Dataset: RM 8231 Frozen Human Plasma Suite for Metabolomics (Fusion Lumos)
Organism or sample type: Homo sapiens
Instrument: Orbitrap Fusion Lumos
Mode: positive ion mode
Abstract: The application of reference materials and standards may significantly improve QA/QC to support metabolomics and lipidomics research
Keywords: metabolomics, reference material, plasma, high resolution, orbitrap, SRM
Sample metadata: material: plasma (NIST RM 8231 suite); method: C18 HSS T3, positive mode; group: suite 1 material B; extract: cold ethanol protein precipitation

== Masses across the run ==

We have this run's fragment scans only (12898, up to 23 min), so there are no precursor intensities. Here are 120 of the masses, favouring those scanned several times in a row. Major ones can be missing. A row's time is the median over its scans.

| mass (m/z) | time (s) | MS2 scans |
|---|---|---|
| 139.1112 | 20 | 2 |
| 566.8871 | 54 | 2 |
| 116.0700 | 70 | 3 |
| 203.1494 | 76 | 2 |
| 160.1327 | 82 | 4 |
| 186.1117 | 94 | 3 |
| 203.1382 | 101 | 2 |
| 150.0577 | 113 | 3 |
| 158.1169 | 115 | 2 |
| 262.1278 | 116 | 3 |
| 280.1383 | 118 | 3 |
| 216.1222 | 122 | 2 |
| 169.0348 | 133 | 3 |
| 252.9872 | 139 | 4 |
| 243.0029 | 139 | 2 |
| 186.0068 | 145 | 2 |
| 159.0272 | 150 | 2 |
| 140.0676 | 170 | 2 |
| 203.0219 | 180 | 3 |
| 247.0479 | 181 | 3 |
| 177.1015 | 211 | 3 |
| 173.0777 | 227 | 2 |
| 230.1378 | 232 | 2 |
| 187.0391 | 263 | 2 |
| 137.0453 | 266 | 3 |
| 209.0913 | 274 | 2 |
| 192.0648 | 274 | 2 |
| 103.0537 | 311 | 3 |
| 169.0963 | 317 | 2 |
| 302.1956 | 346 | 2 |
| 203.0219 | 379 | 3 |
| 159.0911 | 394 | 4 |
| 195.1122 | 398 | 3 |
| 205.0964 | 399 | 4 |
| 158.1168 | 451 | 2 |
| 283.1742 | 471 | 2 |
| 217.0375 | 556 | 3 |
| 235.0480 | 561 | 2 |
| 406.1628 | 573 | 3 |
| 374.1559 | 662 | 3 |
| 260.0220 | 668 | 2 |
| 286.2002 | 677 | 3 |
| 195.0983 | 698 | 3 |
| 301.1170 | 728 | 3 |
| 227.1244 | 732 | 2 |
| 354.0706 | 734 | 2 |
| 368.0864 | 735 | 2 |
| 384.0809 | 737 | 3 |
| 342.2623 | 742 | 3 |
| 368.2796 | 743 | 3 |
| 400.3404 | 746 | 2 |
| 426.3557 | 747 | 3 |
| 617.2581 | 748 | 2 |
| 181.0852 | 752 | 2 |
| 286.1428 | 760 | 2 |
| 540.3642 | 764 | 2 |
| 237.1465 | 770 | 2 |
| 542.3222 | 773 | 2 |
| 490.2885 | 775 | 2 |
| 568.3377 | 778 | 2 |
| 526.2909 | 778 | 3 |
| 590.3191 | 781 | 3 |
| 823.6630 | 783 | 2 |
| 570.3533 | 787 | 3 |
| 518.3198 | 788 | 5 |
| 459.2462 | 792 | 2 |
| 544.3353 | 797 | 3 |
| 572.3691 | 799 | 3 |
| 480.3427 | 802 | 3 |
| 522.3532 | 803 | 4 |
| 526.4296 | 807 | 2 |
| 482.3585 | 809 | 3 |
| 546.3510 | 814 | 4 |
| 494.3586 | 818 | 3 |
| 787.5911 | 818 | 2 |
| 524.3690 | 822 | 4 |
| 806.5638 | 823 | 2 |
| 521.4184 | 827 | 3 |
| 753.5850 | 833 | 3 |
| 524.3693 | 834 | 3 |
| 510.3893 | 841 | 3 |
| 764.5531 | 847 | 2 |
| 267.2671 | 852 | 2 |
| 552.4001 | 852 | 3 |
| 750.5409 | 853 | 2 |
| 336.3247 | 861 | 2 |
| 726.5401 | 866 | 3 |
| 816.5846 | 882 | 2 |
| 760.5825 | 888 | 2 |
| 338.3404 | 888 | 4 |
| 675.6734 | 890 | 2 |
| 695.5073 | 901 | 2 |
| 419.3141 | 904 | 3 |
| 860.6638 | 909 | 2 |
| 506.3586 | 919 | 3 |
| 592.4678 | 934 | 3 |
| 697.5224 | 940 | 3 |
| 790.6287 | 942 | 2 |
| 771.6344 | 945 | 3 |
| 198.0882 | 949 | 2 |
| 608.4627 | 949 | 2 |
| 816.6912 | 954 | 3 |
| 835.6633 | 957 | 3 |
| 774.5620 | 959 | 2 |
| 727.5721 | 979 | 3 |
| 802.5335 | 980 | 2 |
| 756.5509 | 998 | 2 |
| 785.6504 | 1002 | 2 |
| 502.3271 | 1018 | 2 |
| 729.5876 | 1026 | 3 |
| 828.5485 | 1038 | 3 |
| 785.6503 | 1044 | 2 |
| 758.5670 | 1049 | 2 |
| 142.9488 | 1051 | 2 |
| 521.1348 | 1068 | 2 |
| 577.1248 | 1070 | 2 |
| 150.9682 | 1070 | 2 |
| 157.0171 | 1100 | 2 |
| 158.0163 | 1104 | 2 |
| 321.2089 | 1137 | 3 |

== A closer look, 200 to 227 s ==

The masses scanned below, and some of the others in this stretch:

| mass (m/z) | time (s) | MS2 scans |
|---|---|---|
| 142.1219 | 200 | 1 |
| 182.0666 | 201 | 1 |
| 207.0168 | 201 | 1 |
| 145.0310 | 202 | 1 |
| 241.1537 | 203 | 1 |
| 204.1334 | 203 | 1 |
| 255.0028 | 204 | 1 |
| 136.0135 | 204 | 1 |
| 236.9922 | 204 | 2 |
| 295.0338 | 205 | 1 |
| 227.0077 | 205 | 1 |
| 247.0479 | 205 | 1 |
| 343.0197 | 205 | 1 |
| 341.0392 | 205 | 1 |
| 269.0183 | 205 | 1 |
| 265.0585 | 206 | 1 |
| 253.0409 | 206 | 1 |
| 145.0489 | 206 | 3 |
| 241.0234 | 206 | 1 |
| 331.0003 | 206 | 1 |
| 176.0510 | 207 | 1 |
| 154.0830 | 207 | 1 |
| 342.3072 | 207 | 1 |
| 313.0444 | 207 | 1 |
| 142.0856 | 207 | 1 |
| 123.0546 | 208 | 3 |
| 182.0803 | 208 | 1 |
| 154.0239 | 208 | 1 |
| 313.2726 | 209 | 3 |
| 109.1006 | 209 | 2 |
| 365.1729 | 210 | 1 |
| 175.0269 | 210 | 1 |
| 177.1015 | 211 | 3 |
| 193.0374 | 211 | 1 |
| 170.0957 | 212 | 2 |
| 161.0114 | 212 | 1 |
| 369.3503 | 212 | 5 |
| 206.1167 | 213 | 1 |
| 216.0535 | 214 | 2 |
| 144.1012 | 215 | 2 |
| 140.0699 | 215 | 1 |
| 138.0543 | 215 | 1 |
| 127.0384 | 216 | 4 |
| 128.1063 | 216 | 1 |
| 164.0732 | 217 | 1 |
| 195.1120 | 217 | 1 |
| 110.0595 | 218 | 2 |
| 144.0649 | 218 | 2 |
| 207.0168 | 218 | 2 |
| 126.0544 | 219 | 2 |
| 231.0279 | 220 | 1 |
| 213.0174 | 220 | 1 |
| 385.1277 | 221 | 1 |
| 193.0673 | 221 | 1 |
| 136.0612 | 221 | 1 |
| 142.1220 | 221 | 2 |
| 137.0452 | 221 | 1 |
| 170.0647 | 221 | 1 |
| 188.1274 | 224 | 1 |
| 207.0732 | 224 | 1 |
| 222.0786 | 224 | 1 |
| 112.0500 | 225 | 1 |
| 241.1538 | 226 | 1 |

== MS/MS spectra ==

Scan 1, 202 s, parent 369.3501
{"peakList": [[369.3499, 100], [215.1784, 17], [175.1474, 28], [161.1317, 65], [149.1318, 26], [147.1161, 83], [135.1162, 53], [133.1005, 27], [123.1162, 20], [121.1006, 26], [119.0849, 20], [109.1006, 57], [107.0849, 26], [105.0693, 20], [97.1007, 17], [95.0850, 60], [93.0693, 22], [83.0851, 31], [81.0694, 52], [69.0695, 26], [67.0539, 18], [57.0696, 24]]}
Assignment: Composition C27H45+; not identified further. Likely class: Steroids and steroid derivatives.
Assigned peaks:
  57.0696: C4H9+
  67.0539: C5H7+
  69.0695: C5H9+
  81.0694: C6H9+
  83.0851: C6H11+
  93.0693: C7H9+
  95.0850: C7H11+
  97.1007: C7H13+
  105.0693: C8H9+
  107.0849: C8H11+
  109.1006: C8H13+
  119.0849: C9H11+
  121.1006: C9H13+
  123.1162: C9H15+
  133.1005: C10H13+
  135.1162: C10H15+
  147.1161: C11H15+
  149.1318: C11H17+
  161.1317: C12H17+
  175.1474: C13H19+ (loss of C14H26)
  215.1784: C16H23+ (loss of C11H22)
  369.3499: precursor

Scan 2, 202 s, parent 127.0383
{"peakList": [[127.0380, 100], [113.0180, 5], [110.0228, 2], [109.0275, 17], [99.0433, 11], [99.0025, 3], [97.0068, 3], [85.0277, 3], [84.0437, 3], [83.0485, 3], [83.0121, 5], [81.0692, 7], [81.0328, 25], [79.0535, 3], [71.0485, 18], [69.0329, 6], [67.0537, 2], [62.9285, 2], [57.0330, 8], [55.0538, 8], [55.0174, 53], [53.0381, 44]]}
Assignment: Composition C6H7O3+; not identified further.
Assigned peaks:
  53.0381: C4H5+ (loss of C2H2O3)
  55.0174: C3H3O+ (loss of C3H4O2)
  55.0538: C4H7+ (loss of C2O3)
  57.0330: C3H5O+ (loss of C3H2O2)
  69.0329: C4H5O+ (loss of C2H2O2)
  71.0485: C4H7O+ (loss of C2O2)
  81.0328: C5H5O+ (loss of CH2O2)
  83.0121: C4H3O2+ (loss of C2H4O)
  83.0485: C5H7O+ (loss of CO2)
  85.0277: C4H5O2+ (loss of C2H2O)
  99.0433: C5H7O2+ (loss of CO)
  109.0275: C6H5O2+ (loss of H2O)
  127.0380: precursor

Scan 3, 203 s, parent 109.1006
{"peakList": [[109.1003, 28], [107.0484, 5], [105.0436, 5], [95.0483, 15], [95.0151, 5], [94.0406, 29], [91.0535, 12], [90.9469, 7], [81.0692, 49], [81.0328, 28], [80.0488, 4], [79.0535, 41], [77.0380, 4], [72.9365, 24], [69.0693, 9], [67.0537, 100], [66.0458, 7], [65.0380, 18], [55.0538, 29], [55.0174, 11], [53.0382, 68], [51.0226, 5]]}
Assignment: Composition C8H13+; not identified further.
Assigned peaks:
  51.0226: C4H3+ (loss of C4H10)
  53.0382: C4H5+ (loss of C4H8)
  55.0538: C4H7+ (loss of C4H6)
  65.0380: C5H5+ (loss of C3H8)
  67.0537: C5H7+ (loss of C3H6)
  69.0693: C5H9+ (loss of C3H4)
  79.0535: C6H7+ (loss of C2H6)
  81.0692: C6H9+ (loss of C2H4)
  109.1003: precursor

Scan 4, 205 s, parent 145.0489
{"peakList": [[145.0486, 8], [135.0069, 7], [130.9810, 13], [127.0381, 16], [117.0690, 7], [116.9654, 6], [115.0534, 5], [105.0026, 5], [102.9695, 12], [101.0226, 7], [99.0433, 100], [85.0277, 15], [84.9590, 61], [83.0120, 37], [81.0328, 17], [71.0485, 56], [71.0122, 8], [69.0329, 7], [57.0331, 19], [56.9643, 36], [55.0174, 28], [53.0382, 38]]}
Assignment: Composition C6H9O4+; not identified further.
Assigned peaks:
  53.0382: C4H5+ (loss of C2H4O4)
  55.0174: C3H3O+ (loss of C3H6O3)
  57.0331: C3H5O+ (loss of C3H4O3)
  69.0329: C4H5O+ (loss of C2H4O3)
  71.0122: C3H3O2+ (loss of C3H6O2)
  71.0485: C4H7O+ (loss of C2H2O3)
  81.0328: C5H5O+ (loss of CH2O2 + H2O)
  83.0120: C4H3O2+ (loss of C2H6O2)
  85.0277: C4H5O2+ (loss of C2H4O2)
  99.0433: C5H7O2+ (loss of CH2O2)
  101.0226: C4H5O3+ (loss of C2H4O)
  127.0381: C6H7O3+ (loss of H2O)
  145.0486: precursor

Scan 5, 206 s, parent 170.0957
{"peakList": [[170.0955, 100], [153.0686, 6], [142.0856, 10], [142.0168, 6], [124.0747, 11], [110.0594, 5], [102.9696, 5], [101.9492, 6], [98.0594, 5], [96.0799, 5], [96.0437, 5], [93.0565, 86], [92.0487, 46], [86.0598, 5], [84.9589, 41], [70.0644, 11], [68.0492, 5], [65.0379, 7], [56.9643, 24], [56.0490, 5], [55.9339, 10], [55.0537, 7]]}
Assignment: Composition C12H12N+; not identified further.
Assigned peaks:
  55.0537: C4H7+ (loss of C8H5N)
  56.0490: C3H6N+ (loss of C9H6)
  65.0379: C5H5+ (loss of C7H7N)
  68.0492: C4H6N+ (loss of C8H6)
  70.0644: C4H8N+ (loss of C8H4)
  92.0487: C6H6N+ (loss of C6H6)
  93.0565: C6H7N+•
  153.0686: C12H9+ (loss of NH3)
  170.0955: precursor

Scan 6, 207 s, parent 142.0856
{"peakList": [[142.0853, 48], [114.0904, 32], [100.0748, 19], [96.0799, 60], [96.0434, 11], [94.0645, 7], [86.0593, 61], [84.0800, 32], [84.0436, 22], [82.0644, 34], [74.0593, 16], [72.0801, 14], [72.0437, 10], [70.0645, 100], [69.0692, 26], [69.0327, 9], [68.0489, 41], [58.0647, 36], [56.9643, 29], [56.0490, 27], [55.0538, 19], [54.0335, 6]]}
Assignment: Composition C7H12NO2+; not identified further.
Assigned peaks:
  54.0335: C3H4N+ (loss of C4H8O2)
  55.0538: C4H7+ (loss of C3H5NO2)
  56.0490: C3H6N+ (loss of C4H6O2)
  58.0647: C3H8N+ (loss of C4H4O2)
  68.0489: C4H6N+ (loss of C3H6O2)
  69.0327: C4H5O+ (loss of C3H7NO)
  69.0692: C5H9+ (loss of C2H3NO2)
  70.0645: C4H8N+ (loss of C3H4O2)
  72.0437: C3H6NO+ (loss of C4H6O)
  72.0801: C4H10N+ (loss of C3H2O2)
  74.0593: C3H8NO+ (loss of C4H4O)
  82.0644: C5H8N+ (loss of C2H4O2)
  84.0436: C4H6NO+ (loss of C3H6O)
  84.0800: C5H10N+ (loss of C2H2O2)
  86.0593: C4H8NO+ (loss of C3H4O)
  94.0645: C6H8N+ (loss of CH4O2)
  96.0434: C5H6NO+ (loss of C2H6O)
  96.0799: C6H10N+ (loss of CH2O2)
  100.0748: C5H10NO+ (loss of C2H2O)
  114.0904: C6H12NO+ (loss of CO)
  142.0853: precursor

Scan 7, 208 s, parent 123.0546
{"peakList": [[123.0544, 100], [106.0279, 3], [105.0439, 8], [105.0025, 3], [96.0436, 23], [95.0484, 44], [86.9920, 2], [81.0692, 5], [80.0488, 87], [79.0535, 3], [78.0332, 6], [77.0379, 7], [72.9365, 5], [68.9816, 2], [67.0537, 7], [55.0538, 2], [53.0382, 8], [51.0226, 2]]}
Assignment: Level 3: C6H6N2O | [M+H]+ | Nicotinamide or isomer | NC(=O)c1cccnc1 The isomer Isonicotinamide (NC(=O)c1ccncc1) fits about as well. Compound class: Organoheterocyclic compounds > Pyridines and derivatives.
Assigned peaks:
  53.0382: C4H5+ (loss of C2H2N2O)
  78.0332: C5H4N+ (loss of CH3NO)
  80.0488: C5H6N+ (loss of HNCO)
  96.0436: C5H6NO+ (loss of HCN)
  105.0439: C6H5N2+ (loss of H2O)
  106.0279: C6H4NO+ (loss of NH3)
  123.0544: precursor

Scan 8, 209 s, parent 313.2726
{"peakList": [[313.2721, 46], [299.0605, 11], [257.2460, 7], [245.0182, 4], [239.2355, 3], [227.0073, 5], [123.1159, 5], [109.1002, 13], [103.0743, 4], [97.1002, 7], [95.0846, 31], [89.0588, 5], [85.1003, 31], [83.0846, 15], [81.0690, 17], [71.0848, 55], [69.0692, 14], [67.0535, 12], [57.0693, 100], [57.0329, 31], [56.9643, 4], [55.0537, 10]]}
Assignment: [M+H-H2O]+ of MG 16:0, C19H38O4.
Assigned peaks:
  55.0537: C4H7+
  57.0329: C3H5O+
  57.0693: C4H9+
  67.0535: C5H7+
  69.0692: C5H9+
  71.0848: C5H11+
  81.0690: C6H9+
  83.0846: C6H11+
  85.1003: C6H13+
  95.0846: C7H11+
  97.1002: C7H13+
  109.1002: C8H13+
  123.1159: C9H15+ (loss of C10H22O3)
  257.2460: C16H33O2+ (loss of C3H4O)
  313.2721: precursor

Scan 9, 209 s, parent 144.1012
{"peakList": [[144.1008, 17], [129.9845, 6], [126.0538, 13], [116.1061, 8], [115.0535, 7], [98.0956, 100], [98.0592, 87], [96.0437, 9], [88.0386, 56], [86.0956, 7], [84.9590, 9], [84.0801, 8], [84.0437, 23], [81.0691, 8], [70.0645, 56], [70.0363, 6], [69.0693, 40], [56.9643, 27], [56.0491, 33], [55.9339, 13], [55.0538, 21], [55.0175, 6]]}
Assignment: Composition C7H14NO2+; not identified further.
Assigned peaks:
  55.0175: C3H3O+ (loss of C4H11NO)
  55.0538: C4H7+ (loss of C3H7NO2)
  56.0491: C3H6N+ (loss of C4H8O2)
  69.0693: C5H9+ (loss of C2H5NO2)
  70.0645: C4H8N+ (loss of C3H6O2)
  81.0691: C6H9+ (loss of CH5NO2)
  84.0437: C4H6NO+ (loss of C3H8O)
  84.0801: C5H10N+ (loss of C2H4O2)
  86.0956: C5H12N+ (loss of C2H2O2)
  88.0386: C3H6NO2+ (loss of C4H8)
  96.0437: C5H6NO+
  98.0592: C5H8NO+ (loss of C2H6O)
  98.0956: C6H12N+ (loss of CH2O2)
  116.1061: C6H14NO+ (loss of CO)
  144.1008: precursor

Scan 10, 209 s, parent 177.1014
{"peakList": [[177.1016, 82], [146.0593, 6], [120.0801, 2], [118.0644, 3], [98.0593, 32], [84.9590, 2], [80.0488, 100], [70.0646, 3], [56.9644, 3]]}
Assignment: cotinine, C10H12N2O, [M+H]+, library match (level 2). SMILES CN1C(=O)CCC1c1cccnc1 Stereochemistry is not determined. (Pyridines and derivatives).
Assigned peaks:
  70.0646: C4H8N+ pyrrolinium (proline/pyrrolidine immonium)
  80.0488: C5H6N+ (*c1cccnc1)
  98.0593: C5H8NO+ (*C1CCC(=O)N1C)
  118.0644: C8H8N+ (loss of C2H5NO)
  120.0801: C8H10N+ (loss of C2H3NO)
  146.0593: C9H8NO+ (loss of CH5N)
  177.1016: precursor

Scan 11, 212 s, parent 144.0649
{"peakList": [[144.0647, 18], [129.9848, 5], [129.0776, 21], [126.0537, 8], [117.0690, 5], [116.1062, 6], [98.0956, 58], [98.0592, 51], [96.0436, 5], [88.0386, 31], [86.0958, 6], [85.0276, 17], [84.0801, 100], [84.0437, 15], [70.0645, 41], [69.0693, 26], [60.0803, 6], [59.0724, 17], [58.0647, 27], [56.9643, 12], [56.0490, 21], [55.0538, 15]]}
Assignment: Composition C6H10NO3+; not identified further.
Assigned peaks:
  55.0538: C4H7+ (loss of C2H3NO3)
  56.0490: C3H6N+ (loss of C3H4O3)
  58.0647: C3H8N+ (loss of C3H2O3)
  60.0803: C3H10N+ (loss of C3O3)
  69.0693: C5H9+ (loss of CHNO3)
  70.0645: C4H8N+ (loss of C2H2O3)
  84.0437: C4H6NO+ (loss of C2H4O2)
  85.0276: C4H5O2+ (loss of C2H5NO)
  88.0386: C3H6NO2+ (loss of C3H4O)
  96.0436: C5H6NO+ (loss of CH4O2)
  98.0592: C5H8NO+ (loss of CH2O2)
  126.0537: C6H8NO2+ (loss of H2O)
  144.0647: precursor

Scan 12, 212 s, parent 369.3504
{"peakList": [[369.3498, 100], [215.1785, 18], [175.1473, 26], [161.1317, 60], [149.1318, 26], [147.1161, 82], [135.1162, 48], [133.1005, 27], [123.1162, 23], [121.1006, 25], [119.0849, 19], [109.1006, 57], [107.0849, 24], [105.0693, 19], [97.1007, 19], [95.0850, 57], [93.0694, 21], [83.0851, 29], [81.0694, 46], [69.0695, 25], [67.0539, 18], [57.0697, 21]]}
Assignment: Composition C27H45+; not identified further. Likely class: Steroids and steroid derivatives.
Assigned peaks:
  57.0697: C4H9+
  67.0539: C5H7+
  69.0695: C5H9+
  81.0694: C6H9+
  83.0851: C6H11+
  93.0694: C7H9+
  95.0850: C7H11+
  97.1007: C7H13+
  105.0693: C8H9+
  107.0849: C8H11+
  109.1006: C8H13+
  119.0849: C9H11+
  121.1006: C9H13+
  123.1162: C9H15+
  133.1005: C10H13+
  135.1162: C10H15+
  147.1161: C11H15+
  149.1318: C11H17+
  161.1317: C12H17+
  175.1473: C13H19+ (loss of C14H26)
  215.1785: C16H23+ (loss of C11H22)
  369.3498: precursor

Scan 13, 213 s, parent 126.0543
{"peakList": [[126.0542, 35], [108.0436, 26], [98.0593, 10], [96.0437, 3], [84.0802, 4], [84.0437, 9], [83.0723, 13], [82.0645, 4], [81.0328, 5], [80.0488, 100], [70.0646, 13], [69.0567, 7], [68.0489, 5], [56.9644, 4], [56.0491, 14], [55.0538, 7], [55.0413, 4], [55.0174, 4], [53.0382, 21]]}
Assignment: C6H8NO2+; most likely C6H7NO2 as [M+H]+. No structure assigned.
Candidates for C6H7NO2 [M+H]+, with the chance of each:
  4-Aminocatechol, Nc1ccc(O)c(O)c1 0.12
  4-iminocyclohexa-1,5-diene-1,3-diol, N=C1C=CC(O)=CC1O 0.04
  3-aminobenzene-1,2-diol, Nc1cccc(O)c1O 0.03
  other 0.81
Assigned peaks:
  53.0382: C4H5+ (loss of C2H3NO2)
  55.0538: C4H7+ (loss of C2HNO2)
  56.0491: C3H6N+ (loss of C3H2O2)
  68.0489: C4H6N+ (loss of C2H2O2)
  70.0646: C4H8N+ (loss of C2O2)
  80.0488: C5H6N+ (loss of CH2O2)
  81.0328: C5H5O+ (loss of CH3NO)
  82.0645: C5H8N+ (loss of CO2)
  84.0437: C4H6NO+ (loss of C2H2O)
  98.0593: C5H8NO+ (loss of CO)
  108.0436: C6H6NO+ (loss of H2O)
  126.0542: precursor

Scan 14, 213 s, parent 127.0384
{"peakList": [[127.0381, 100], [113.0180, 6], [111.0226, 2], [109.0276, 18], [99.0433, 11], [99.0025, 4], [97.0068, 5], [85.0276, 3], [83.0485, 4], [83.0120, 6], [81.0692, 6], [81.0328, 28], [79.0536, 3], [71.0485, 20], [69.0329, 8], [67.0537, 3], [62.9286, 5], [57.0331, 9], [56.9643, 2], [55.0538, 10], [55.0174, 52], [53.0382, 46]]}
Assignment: Composition C6H7O3+; not identified further.
Assigned peaks:
  53.0382: C4H5+ (loss of C2H2O3)
  55.0174: C3H3O+ (loss of C3H4O2)
  55.0538: C4H7+ (loss of C2O3)
  57.0331: C3H5O+ (loss of C3H2O2)
  69.0329: C4H5O+ (loss of C2H2O2)
  71.0485: C4H7O+ (loss of C2O2)
  81.0328: C5H5O+ (loss of CH2O2)
  83.0120: C4H3O2+ (loss of C2H4O)
  83.0485: C5H7O+ (loss of CO2)
  85.0276: C4H5O2+ (loss of C2H2O)
  99.0433: C5H7O2+ (loss of CO)
  109.0276: C6H5O2+ (loss of H2O)
  127.0381: precursor

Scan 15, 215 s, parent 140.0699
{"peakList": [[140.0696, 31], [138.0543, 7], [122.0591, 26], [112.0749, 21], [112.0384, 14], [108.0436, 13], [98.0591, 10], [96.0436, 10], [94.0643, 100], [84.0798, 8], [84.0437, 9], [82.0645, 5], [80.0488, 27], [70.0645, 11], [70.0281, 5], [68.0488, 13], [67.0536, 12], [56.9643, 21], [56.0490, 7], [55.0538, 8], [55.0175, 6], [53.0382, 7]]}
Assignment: Composition C7H10NO2+; not identified further.
Candidates, with the chance of each:
  deferiprone, Cc1c(O)c(=O)ccn1C as [M+H]+ 0.07
  5-(hydroxymethyl)-1-methylpyrrole-2-carbaldehyde, Cn1c(C=O)ccc1CO as [M+H]+ 0.06
  1,4-dimethylpyridin-1-ium-2,3-diol, Cc1cc[n+](C)c(O)c1O as [M+H]+ 0.03
  other 0.84
Assigned peaks:
  53.0382: C4H5+ (loss of C3H5NO2)
  55.0175: C3H3O+ (loss of C4H7NO)
  55.0538: C4H7+ (loss of C3H3NO2)
  56.0490: C3H6N+ (loss of C4H4O2)
  67.0536: C5H7+ (loss of C2H3NO2)
  68.0488: C4H6N+ (loss of C3H4O2)
  70.0281: C3H4NO+ (loss of C4H6O)
  70.0645: C4H8N+ (loss of C3H2O2)
  80.0488: C5H6N+ (loss of C2H4O2)
  82.0645: C5H8N+ (loss of C2H2O2)
  84.0437: C4H6NO+ (loss of C3H4O)
  84.0798: C5H10N+ (loss of C2O2)
  94.0643: C6H8N+ (loss of CH2O2)
  96.0436: C5H6NO+ (loss of C2H4O)
  98.0591: C5H8NO+ (loss of C2H2O)
  108.0436: C6H6NO+ (loss of CH4O)
  112.0384: C5H6NO2+ (loss of C2H4)
  112.0749: C6H10NO+ (loss of CO)
  122.0591: C7H8NO+ (loss of H2O)
  140.0696: precursor

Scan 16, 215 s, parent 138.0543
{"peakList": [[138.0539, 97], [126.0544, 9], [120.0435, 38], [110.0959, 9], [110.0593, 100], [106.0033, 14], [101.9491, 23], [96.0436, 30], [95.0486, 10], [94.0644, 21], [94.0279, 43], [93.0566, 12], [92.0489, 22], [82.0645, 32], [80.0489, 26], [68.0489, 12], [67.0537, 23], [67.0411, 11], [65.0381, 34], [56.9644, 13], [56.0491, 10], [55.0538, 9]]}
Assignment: Composition C7H8NO2+; not identified further.
Assigned peaks:
  55.0538: C4H7+ (loss of C3HNO2)
  56.0491: C3H6N+ (loss of C4H2O2)
  65.0381: C5H5+ (loss of C2H3NO2)
  67.0537: C5H7+ (loss of C2HNO2)
  68.0489: C4H6N+ (loss of C3H2O2)
  80.0489: C5H6N+ (loss of C2H2O2)
  82.0645: C5H8N+ (loss of C2O2)
  92.0489: C6H6N+ (loss of CH2O2)
  93.0566: C6H7N+•
  94.0279: C5H4NO+ (loss of C2H4O)
  94.0644: C6H8N+ (loss of CO2)
  95.0486: C6H7O+ (loss of HNCO)
  96.0436: C5H6NO+ (loss of C2H2O)
  110.0593: C6H8NO+ (loss of CO)
  120.0435: C7H6NO+ (loss of H2O)
  138.0539: precursor

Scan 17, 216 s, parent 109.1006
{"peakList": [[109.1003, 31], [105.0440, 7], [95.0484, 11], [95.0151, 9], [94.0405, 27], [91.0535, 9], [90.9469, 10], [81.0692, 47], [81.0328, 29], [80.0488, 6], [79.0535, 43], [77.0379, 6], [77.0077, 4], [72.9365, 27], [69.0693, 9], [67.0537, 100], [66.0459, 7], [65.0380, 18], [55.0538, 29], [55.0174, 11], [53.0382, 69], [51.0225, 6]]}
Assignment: Composition C8H13+; not identified further.
Assigned peaks:
  51.0225: C4H3+ (loss of C4H10)
  53.0382: C4H5+ (loss of C4H8)
  55.0538: C4H7+ (loss of C4H6)
  65.0380: C5H5+ (loss of C3H8)
  67.0537: C5H7+ (loss of C3H6)
  69.0693: C5H9+ (loss of C3H4)
  79.0535: C6H7+ (loss of C2H6)
  81.0692: C6H9+ (loss of C2H4)
  109.1003: precursor

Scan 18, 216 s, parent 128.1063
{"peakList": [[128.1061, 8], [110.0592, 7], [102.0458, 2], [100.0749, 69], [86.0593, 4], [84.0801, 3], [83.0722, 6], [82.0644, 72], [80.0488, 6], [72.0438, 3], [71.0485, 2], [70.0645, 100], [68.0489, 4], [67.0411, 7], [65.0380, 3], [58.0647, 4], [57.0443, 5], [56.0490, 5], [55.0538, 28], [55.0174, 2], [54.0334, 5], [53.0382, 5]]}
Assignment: Composition C7H14NO+; not identified further.
Assigned peaks:
  53.0382: C4H5+ (loss of C3H9NO)
  54.0334: C3H4N+ (loss of C4H10O)
  55.0538: C4H7+ (loss of C3H7NO)
  56.0490: C3H6N+ (loss of C4H8O)
  68.0489: C4H6N+ (loss of C3H8O)
  70.0645: C4H8N+ (loss of C3H6O)
  80.0488: C5H6N+
  82.0644: C5H8N+ (loss of C2H6O)
  86.0593: C4H8NO+ (loss of C3H6)
  100.0749: C5H10NO+ (loss of C2H4)
  128.1061: precursor

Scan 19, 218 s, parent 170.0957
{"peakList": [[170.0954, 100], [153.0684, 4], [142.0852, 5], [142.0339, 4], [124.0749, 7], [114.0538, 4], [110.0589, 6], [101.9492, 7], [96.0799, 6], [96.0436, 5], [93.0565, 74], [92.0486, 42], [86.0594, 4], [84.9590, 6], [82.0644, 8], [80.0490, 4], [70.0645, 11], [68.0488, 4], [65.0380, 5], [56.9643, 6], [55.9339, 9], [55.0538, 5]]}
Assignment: Composition C12H12N+; not identified further. Likely class: Benzene and substituted derivatives.
Assigned peaks:
  55.0538: C4H7+ (loss of C8H5N)
  65.0380: C5H5+ (loss of C7H7N)
  68.0488: C4H6N+ (loss of C8H6)
  70.0645: C4H8N+ (loss of C8H4)
  80.0490: C5H6N+ (loss of C7H6)
  82.0644: C5H8N+ (loss of C7H4)
  92.0486: C6H6N+ (loss of C6H6)
  93.0565: C6H7N+•
  153.0684: C12H9+ (loss of NH3)
  170.0954: precursor

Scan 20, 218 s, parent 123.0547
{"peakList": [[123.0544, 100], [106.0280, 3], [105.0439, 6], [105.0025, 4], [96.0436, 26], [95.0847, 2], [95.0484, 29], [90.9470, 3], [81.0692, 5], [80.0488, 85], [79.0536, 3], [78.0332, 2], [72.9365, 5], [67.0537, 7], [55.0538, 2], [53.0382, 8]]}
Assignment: Formula C6H6N2O, ion [M+H]+. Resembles Nicotinamide (NC(=O)c1cccnc1) but not peak for peak; possibly an isomer. The spectrum does not separate it from Isonicotinamide (NC(=O)c1ccncc1). Belongs to Pyridines and derivatives.
Assigned peaks:
  53.0382: C4H5+ (loss of C2H2N2O)
  78.0332: C5H4N+ (loss of CH3NO)
  80.0488: C5H6N+ (loss of HNCO)
  96.0436: C5H6NO+ (loss of HCN)
  105.0439: C6H5N2+ (loss of H2O)
  106.0280: C6H4NO+ (loss of NH3)
  123.0544: precursor

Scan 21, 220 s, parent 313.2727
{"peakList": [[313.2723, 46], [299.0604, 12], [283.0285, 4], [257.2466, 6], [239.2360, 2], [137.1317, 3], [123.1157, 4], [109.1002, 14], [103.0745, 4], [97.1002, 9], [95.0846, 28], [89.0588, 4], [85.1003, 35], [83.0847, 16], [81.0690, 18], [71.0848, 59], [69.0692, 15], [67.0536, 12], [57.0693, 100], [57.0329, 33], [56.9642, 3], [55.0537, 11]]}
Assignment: [M+H-H2O]+ of MG 16:0, C19H38O4.
Assigned peaks:
  55.0537: C4H7+
  57.0329: C3H5O+
  57.0693: C4H9+
  67.0536: C5H7+
  69.0692: C5H9+
  71.0848: C5H11+
  81.0690: C6H9+
  83.0847: C6H11+
  85.1003: C6H13+
  95.0846: C7H11+
  97.1002: C7H13+
  109.1002: C8H13+
  123.1157: C9H15+ (loss of C10H22O3)
  257.2466: C16H33O2+ (loss of C3H4O)
  313.2723: precursor

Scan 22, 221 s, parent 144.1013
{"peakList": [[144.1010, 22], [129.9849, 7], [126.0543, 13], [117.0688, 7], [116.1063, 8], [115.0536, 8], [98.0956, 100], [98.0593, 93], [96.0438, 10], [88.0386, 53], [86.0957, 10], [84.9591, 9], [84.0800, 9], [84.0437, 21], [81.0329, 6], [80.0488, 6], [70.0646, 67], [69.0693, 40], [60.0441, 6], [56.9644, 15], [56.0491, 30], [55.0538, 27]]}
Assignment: Composition C7H14NO2+; not identified further.
Assigned peaks:
  55.0538: C4H7+ (loss of C3H7NO2)
  56.0491: C3H6N+ (loss of C4H8O2)
  60.0441: C2H6NO+ (loss of C5H8O)
  69.0693: C5H9+ (loss of C2H5NO2)
  70.0646: C4H8N+ (loss of C3H6O2)
  80.0488: C5H6N+
  81.0329: C5H5O+
  84.0437: C4H6NO+ (loss of C3H8O)
  84.0800: C5H10N+ (loss of C2H4O2)
  86.0957: C5H12N+ (loss of C2H2O2)
  88.0386: C3H6NO2+ (loss of C4H8)
  96.0438: C5H6NO+
  98.0593: C5H8NO+ (loss of C2H6O)
  98.0956: C6H12N+ (loss of CH2O2)
  116.1063: C6H14NO+ (loss of CO)
  144.1010: precursor

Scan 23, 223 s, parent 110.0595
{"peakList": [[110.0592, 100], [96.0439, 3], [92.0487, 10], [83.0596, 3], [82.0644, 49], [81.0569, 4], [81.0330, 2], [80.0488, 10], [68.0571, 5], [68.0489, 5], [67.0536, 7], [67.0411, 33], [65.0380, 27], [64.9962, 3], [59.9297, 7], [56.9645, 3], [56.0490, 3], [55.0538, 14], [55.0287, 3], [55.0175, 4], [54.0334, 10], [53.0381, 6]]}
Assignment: C6H8NO+; most likely C6H7NO as [M+H]+. No structure assigned.
Assigned peaks:
  53.0381: C4H5+ (loss of C2H3NO)
  54.0334: C3H4N+ (loss of C3H4O)
  55.0175: C3H3O+ (loss of C3H5N)
  55.0538: C4H7+ (loss of C2HNO)
  56.0490: C3H6N+ (loss of C3H2O)
  65.0380: C5H5+ (loss of CH3NO)
  67.0536: C5H7+ (loss of HNCO)
  68.0489: C4H6N+ (loss of C2H2O)
  80.0488: C5H6N+ (loss of CH2O)
  81.0330: C5H5O+ (loss of CH3N)
  82.0644: C5H8N+ (loss of CO)
  92.0487: C6H6N+ (loss of H2O)
  96.0439: C5H6NO+ (loss of CH2)
  110.0592: precursor

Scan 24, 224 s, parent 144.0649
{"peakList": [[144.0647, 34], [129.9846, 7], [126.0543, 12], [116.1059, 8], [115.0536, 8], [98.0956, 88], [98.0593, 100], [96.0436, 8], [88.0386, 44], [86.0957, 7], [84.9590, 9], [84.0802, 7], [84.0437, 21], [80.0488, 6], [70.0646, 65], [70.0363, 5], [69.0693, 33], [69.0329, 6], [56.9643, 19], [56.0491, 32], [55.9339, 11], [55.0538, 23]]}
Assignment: Composition C6H10NO3+; not identified further.
Assigned peaks:
  55.0538: C4H7+ (loss of C2H3NO3)
  56.0491: C3H6N+ (loss of C3H4O3)
  69.0329: C4H5O+ (loss of C2H5NO2)
  69.0693: C5H9+ (loss of CHNO3)
  70.0646: C4H8N+ (loss of C2H2O3)
  80.0488: C5H6N+ (loss of CH2O2 + H2O)
  84.0437: C4H6NO+ (loss of C2H4O2)
  88.0386: C3H6NO2+ (loss of C3H4O)
  96.0436: C5H6NO+ (loss of CH4O2)
  98.0593: C5H8NO+ (loss of CH2O2)
  126.0543: C6H8NO2+ (loss of H2O)
  144.0647: precursor

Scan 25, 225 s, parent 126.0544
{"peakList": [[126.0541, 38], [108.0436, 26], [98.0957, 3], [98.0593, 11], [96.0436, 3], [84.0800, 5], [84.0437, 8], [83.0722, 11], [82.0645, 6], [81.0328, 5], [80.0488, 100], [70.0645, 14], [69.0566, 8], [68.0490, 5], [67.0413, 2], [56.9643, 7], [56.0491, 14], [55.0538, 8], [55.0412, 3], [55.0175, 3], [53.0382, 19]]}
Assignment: C6H8NO2+; most likely C6H7NO2 as [M+H]+. No structure assigned.
Candidates for C6H7NO2 [M+H]+, with the chance of each:
  4-Aminocatechol, Nc1ccc(O)c(O)c1 0.12
  4-iminocyclohexa-1,5-diene-1,3-diol, N=C1C=CC(O)=CC1O 0.04
  3-aminobenzene-1,2-diol, Nc1cccc(O)c1O 0.03
  other 0.81
Assigned peaks:
  53.0382: C4H5+ (loss of C2H3NO2)
  55.0538: C4H7+ (loss of C2HNO2)
  56.0491: C3H6N+ (loss of C3H2O2)
  68.0490: C4H6N+ (loss of C2H2O2)
  70.0645: C4H8N+ (loss of C2O2)
  80.0488: C5H6N+ (loss of CH2O2)
  81.0328: C5H5O+ (loss of CH3NO)
  82.0645: C5H8N+ (loss of CO2)
  84.0437: C4H6NO+ (loss of C2H2O)
  98.0593: C5H8NO+ (loss of CO)
  108.0436: C6H6NO+ (loss of H2O)
  126.0541: precursor

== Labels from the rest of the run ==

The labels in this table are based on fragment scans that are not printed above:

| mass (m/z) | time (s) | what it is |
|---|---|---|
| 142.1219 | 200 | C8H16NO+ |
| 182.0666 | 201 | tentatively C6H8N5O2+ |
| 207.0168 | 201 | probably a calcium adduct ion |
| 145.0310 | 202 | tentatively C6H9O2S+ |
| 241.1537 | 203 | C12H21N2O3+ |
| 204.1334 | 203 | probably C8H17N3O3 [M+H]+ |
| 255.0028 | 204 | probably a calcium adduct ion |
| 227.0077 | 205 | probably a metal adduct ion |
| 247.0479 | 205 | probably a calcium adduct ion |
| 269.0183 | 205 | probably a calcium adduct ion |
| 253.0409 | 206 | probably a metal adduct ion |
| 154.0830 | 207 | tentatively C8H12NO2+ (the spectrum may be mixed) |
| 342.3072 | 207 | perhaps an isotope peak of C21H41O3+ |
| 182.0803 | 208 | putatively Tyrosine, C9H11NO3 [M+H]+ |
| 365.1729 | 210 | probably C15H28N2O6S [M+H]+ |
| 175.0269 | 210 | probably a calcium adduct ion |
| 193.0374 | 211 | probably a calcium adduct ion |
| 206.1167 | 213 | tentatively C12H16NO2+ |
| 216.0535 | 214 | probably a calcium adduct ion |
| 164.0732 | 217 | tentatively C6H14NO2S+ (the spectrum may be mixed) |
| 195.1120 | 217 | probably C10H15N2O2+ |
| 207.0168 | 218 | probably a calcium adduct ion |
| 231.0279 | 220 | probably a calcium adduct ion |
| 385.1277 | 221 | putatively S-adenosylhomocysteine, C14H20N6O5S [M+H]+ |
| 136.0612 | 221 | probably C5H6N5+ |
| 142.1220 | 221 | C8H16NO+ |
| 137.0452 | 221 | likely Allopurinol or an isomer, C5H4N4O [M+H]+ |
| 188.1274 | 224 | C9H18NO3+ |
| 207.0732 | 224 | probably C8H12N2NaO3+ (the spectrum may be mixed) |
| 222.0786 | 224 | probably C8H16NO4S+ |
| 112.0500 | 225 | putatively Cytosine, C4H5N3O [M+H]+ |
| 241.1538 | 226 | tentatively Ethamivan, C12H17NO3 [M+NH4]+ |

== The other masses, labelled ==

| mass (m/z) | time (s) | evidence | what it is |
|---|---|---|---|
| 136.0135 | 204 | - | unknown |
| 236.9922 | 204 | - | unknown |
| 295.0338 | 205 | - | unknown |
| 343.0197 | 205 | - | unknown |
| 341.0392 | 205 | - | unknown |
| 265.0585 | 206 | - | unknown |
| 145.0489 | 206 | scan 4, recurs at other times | C6H9O4+ (perhaps background, or a peak's tail) |
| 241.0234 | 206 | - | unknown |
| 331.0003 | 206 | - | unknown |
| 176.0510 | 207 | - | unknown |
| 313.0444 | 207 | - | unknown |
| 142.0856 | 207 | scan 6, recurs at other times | C7H12NO2+ (perhaps background, or a peak's tail) |
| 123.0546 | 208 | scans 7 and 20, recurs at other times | tentatively Nicotinamide or an isomer, C6H6N2O [M+H]+ (perhaps background, or a peak's tail) |
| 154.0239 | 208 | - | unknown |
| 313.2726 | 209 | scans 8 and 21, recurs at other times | MG 16:0, C19H38O4 [M+H-H2O]+ (perhaps background, or a peak's tail) |
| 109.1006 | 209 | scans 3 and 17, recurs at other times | C8H13+ (perhaps background, or a peak's tail) |
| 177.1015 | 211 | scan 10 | putatively cotinine, C10H12N2O [M+H]+ |
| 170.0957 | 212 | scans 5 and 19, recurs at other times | C12H12N+ (perhaps background, or a peak's tail) |
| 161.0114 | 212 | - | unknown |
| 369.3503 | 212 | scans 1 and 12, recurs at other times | C27H45+ (perhaps background, or a peak's tail) |
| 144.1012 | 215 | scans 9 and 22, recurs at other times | C7H14NO2+ (perhaps background, or a peak's tail) |
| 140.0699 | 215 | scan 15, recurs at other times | C7H10NO2+ (perhaps background, or a peak's tail) |
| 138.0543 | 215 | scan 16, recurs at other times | C7H8NO2+ (perhaps background, or a peak's tail) |
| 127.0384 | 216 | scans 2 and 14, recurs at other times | C6H7O3+ (perhaps background, or a peak's tail) |
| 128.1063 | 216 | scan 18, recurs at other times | C7H14NO+ (perhaps background, or a peak's tail) |
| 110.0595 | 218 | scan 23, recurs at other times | probably C6H7NO [M+H]+ (perhaps background, or a peak's tail) |
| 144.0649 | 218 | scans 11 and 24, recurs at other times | C6H10NO3+ (perhaps background, or a peak's tail) |
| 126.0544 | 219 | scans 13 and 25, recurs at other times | probably C6H7NO2 [M+H]+ (perhaps background, or a peak's tail) |
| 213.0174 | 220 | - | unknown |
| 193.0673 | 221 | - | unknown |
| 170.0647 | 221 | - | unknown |